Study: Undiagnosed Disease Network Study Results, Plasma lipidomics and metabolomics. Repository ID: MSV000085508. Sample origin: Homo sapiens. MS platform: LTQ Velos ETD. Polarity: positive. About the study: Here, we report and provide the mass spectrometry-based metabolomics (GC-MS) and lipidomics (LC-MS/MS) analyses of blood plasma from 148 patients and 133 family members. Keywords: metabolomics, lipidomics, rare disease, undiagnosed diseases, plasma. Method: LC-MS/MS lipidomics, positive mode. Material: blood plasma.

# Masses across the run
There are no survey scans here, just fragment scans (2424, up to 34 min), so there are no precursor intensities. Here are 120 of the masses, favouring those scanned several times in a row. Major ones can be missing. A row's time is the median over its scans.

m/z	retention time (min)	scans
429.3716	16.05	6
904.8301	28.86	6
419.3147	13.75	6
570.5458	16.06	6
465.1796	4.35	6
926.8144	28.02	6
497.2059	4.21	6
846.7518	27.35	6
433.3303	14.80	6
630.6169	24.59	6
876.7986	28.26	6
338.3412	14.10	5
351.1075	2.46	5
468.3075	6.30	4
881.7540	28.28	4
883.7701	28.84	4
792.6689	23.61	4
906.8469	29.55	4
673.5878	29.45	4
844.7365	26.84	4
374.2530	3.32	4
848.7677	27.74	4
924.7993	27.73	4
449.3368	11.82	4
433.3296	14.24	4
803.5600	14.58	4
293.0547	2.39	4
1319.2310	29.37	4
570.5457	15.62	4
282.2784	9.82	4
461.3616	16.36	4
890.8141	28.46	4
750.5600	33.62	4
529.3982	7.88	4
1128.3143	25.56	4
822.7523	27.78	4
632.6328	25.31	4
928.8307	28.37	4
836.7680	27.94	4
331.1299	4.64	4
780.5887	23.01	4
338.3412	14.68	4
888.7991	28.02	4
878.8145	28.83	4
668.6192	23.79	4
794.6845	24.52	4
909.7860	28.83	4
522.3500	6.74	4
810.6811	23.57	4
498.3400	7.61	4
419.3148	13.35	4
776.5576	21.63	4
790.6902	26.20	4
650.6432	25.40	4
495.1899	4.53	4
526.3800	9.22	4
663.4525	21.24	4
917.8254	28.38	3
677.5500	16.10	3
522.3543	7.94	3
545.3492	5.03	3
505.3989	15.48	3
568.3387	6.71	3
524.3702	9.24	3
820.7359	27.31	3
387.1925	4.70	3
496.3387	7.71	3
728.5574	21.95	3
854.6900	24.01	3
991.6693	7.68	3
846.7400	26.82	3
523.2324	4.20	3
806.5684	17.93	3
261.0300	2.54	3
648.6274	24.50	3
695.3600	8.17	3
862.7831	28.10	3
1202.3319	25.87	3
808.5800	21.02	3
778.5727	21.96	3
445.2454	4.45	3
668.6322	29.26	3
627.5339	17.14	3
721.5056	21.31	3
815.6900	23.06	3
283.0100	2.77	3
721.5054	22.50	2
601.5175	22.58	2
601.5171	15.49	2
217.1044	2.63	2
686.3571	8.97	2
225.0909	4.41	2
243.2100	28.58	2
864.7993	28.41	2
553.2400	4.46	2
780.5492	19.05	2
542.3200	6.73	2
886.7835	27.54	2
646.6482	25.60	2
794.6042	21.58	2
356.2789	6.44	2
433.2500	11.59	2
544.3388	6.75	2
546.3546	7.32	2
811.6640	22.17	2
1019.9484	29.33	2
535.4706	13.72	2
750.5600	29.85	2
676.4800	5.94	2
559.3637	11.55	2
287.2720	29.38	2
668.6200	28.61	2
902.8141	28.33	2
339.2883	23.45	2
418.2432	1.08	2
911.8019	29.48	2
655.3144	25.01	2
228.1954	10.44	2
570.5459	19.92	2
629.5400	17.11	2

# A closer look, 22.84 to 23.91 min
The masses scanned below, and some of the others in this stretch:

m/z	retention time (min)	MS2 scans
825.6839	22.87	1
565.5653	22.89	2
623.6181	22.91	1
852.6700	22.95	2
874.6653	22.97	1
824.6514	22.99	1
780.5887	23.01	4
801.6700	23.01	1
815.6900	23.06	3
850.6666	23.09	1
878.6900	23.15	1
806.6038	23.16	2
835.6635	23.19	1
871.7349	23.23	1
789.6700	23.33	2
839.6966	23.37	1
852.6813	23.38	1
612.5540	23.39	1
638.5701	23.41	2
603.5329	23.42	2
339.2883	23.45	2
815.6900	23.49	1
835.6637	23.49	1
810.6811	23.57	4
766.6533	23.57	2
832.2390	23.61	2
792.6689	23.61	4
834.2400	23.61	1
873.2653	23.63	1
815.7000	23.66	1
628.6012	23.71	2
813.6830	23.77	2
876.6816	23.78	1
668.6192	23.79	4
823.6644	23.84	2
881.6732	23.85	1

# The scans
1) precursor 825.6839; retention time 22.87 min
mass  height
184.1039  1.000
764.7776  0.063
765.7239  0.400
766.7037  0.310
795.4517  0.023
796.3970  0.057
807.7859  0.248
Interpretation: The ion is C48H94N2O6P+. This scan alone may not settle the call. Much of the strong signal is not assigned to this ion.

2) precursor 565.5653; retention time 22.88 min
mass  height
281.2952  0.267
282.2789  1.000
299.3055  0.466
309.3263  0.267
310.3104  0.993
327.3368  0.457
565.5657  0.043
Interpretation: Likely N-[2-(hexadecanoylamino)ethyl]octadecanamide, CCCCCCCCCCCCCCCCCC(=O)NCCNC(=O)CCCCCCCCCCCCCCC or a close isomer (C36H72N2O2, [M+H]+).
Peak formulas, by exact mass:
- 281.2952 C18H37N2+
- 282.2789 C18H36NO+
- 299.3055 C18H39N2O+
- 309.3263 C20H41N2+
- 310.3104 C20H40NO+
- 327.3368 C20H43N2O+
- 565.5657 C36H73N2O2+ (precursor)

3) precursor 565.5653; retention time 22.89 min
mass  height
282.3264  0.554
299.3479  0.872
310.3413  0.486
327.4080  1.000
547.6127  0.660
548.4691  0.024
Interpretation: The ion is C36H73N2O2+. This scan alone may not settle the call. Much of the strong signal is not assigned to this ion.

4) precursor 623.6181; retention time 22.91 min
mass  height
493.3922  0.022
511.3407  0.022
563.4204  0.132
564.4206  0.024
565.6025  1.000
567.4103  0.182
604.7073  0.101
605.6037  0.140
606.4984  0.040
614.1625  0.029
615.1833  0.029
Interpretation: Likely inorganic or metal-containing ion. This scan alone may not settle the call.

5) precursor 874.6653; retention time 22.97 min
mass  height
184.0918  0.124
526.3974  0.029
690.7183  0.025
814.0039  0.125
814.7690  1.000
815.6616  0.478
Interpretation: Best ion formula, uncertain: C52H93NO7P+. This scan alone may not settle the call. Much of the strong signal is not assigned to this ion.

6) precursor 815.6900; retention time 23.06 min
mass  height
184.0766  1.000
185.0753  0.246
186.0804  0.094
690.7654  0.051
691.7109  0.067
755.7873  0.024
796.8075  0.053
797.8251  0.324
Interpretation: A weak lead: SM 42:2;O2, C47H93N2O6P, [M+H]+. The selected precursor is its M+2 isotope peak.

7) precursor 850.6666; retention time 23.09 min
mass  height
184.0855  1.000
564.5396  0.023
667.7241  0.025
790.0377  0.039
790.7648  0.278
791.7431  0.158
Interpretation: Best ion formula, uncertain: C50H93NO7P+. This scan alone may not settle the call.

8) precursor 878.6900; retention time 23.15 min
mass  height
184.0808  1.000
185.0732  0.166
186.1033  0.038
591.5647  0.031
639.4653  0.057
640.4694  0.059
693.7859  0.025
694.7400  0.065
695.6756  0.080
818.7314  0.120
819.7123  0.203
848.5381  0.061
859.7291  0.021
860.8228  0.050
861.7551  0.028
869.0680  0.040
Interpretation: Best ion formula, uncertain: C52H95NO7P+. The selected precursor is its M+2 isotope peak.

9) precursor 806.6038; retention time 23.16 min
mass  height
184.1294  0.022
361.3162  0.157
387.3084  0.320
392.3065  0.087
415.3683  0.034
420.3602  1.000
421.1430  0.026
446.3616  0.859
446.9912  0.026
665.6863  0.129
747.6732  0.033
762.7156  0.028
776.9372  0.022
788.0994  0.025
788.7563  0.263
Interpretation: A weak lead: PE 42:4, C47H86NO8P, [M+H-H2O]+.
Peak formulas, by exact mass:
- 446.3616 C28H48NO3+

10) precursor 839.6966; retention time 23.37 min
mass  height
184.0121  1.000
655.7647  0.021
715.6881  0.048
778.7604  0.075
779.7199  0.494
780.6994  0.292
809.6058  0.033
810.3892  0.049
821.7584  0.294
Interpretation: Likely the lipid SM 44:3;O2 (C49H95N2O6P, [M+H]+). This scan alone may not settle the call.
Peak formulas, by exact mass:
- 780.6994 C48H95NO4P+ loss of CHNO2

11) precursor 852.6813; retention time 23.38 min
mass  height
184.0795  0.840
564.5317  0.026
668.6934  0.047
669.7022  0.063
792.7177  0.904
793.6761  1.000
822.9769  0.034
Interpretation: Best ion formula, uncertain: C50H95NO7P+. This scan alone may not settle the call. Much of the strong signal is not assigned to this ion.

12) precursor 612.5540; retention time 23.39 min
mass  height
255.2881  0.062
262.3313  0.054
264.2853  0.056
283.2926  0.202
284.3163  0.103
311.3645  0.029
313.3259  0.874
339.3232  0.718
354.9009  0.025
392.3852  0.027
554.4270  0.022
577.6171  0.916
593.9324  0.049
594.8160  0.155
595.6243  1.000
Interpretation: Best ion formula, uncertain: C37H74NO5+. This scan alone may not settle the call.

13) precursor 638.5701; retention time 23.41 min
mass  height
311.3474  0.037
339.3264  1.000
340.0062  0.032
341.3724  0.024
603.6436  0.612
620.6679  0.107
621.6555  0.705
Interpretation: Best ion formula, uncertain: C39H76NO5+. This scan alone may not settle the call. Much of the strong signal is not assigned to this ion.

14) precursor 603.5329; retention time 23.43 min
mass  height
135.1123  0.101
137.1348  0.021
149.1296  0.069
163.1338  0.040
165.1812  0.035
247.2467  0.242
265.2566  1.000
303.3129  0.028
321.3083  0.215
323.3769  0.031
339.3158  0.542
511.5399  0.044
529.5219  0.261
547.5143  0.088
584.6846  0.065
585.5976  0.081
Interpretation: The ion is C39H71O4+. This scan alone may not settle the call.

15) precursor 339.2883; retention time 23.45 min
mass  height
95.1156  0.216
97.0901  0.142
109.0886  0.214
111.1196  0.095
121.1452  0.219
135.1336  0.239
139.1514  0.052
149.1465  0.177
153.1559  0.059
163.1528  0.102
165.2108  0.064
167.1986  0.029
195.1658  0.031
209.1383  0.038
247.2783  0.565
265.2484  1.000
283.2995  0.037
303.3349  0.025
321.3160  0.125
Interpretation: Best ion formula, uncertain: C21H39O3+. This scan alone may not settle the call. Much of the strong signal is not assigned to this ion.

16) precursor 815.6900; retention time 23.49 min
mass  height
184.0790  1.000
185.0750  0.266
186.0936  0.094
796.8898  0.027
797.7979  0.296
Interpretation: Best ion formula, uncertain: C47H94N2O6P+. The selected precursor is its M+2 isotope peak.

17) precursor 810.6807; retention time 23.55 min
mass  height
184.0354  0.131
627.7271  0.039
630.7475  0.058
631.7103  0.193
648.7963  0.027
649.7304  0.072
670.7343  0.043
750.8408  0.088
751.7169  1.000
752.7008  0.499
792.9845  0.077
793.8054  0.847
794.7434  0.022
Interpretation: Best ion formula, uncertain: C48H92NO8+. This scan alone may not settle the call. Much of the strong signal is not assigned to this ion.

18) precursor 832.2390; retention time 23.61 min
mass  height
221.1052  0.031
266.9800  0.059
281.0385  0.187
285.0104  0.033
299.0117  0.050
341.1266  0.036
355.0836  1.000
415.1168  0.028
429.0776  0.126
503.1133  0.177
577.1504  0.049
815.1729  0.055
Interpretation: Likely siloxane background ion. This scan alone may not settle the call.

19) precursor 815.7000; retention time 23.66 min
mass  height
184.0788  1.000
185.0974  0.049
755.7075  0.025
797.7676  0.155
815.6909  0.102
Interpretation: Best ion formula, uncertain: C47H96N2O6P+. This scan alone may not settle the call. Much of the strong signal is not assigned to this ion.

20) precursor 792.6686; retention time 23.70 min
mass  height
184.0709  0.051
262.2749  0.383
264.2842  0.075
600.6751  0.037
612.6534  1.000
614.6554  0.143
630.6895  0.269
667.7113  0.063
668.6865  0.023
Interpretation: A weak lead: HexCer 42:2;O2, C48H91NO8, [M+H-H2O]+.
Peak formulas, by exact mass:
- 630.6895 C44H88N+ loss of C4H2O7

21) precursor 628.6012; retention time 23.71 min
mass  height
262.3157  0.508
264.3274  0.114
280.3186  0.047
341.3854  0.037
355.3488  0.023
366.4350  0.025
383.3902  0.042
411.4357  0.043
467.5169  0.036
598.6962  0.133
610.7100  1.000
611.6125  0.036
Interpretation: The ion is C42H78NO2+. This scan alone may not settle the call. Much of the strong signal is not assigned to this ion.

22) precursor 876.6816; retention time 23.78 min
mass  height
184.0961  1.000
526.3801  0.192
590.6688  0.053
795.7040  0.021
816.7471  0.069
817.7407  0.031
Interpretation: Likely the lipid PC O-44:6 (C52H94NO7P, [M+H]+). This scan alone may not settle the call.
Peak formulas, by exact mass:
- 184.0961 C9H14NO3+

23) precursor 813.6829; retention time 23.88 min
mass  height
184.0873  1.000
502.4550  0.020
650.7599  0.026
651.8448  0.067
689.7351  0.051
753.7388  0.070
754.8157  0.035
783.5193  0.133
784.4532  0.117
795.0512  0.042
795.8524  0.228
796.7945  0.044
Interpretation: Likely formula C47H93N2O6P ([M+H]+, ion C47H94N2O6P+). This scan alone may not settle the call.

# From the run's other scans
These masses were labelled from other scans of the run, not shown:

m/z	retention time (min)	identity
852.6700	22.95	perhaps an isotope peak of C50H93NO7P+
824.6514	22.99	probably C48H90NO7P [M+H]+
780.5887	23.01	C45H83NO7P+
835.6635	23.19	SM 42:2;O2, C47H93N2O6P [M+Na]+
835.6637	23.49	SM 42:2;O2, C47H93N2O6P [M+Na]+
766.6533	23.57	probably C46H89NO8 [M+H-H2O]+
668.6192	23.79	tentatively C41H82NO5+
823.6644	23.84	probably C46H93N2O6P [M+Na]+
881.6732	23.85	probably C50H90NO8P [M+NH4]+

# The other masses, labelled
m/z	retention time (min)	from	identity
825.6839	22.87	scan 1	probably C48H94N2O6P+ (the spectrum may be mixed)
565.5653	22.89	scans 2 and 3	likely N-[2-(hexadecanoylamino)ethyl]octadecanamide or an isomer, C36H72N2O2 [M+H]+, usually a lab contaminant
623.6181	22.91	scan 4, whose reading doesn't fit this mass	unknown
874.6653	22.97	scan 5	tentatively C52H93NO7P+ (the spectrum may be mixed)
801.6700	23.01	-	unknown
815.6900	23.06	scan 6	perhaps an isotope peak of C47H94N2O6P+
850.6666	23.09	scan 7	tentatively C50H93NO7P+
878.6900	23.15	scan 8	perhaps an isotope peak of C52H95NO7P+
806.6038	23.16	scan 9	tentatively PE 42:4, C47H86NO8P [M+H-H2O]+
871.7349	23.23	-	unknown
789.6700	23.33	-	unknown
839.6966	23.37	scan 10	likely SM 44:3;O2, C49H95N2O6P [M+H]+
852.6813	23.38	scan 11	tentatively C50H95NO7P+ (the spectrum may be mixed)
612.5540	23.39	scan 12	tentatively C37H74NO5+
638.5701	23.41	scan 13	tentatively C39H76NO5+ (the spectrum may be mixed)
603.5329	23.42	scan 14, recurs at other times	probably C39H71O4+ (perhaps background, or a peak's tail)
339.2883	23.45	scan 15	tentatively C21H39O3+ (the spectrum may be mixed)
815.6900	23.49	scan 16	perhaps an isotope peak of C47H94N2O6P+
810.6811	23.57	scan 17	tentatively C48H92NO8+ (the spectrum may be mixed)
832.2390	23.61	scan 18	probably a siloxane background ion
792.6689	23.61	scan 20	tentatively HexCer 42:2;O2, C48H91NO8 [M+H-H2O]+
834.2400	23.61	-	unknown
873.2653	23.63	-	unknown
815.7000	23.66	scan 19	tentatively C47H96N2O6P+ (the spectrum may be mixed)
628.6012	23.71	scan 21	probably C42H78NO2+ (the spectrum may be mixed)
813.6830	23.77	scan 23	probably C47H93N2O6P [M+H]+
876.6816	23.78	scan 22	likely PC O-44:6, C52H94NO7P [M+H]+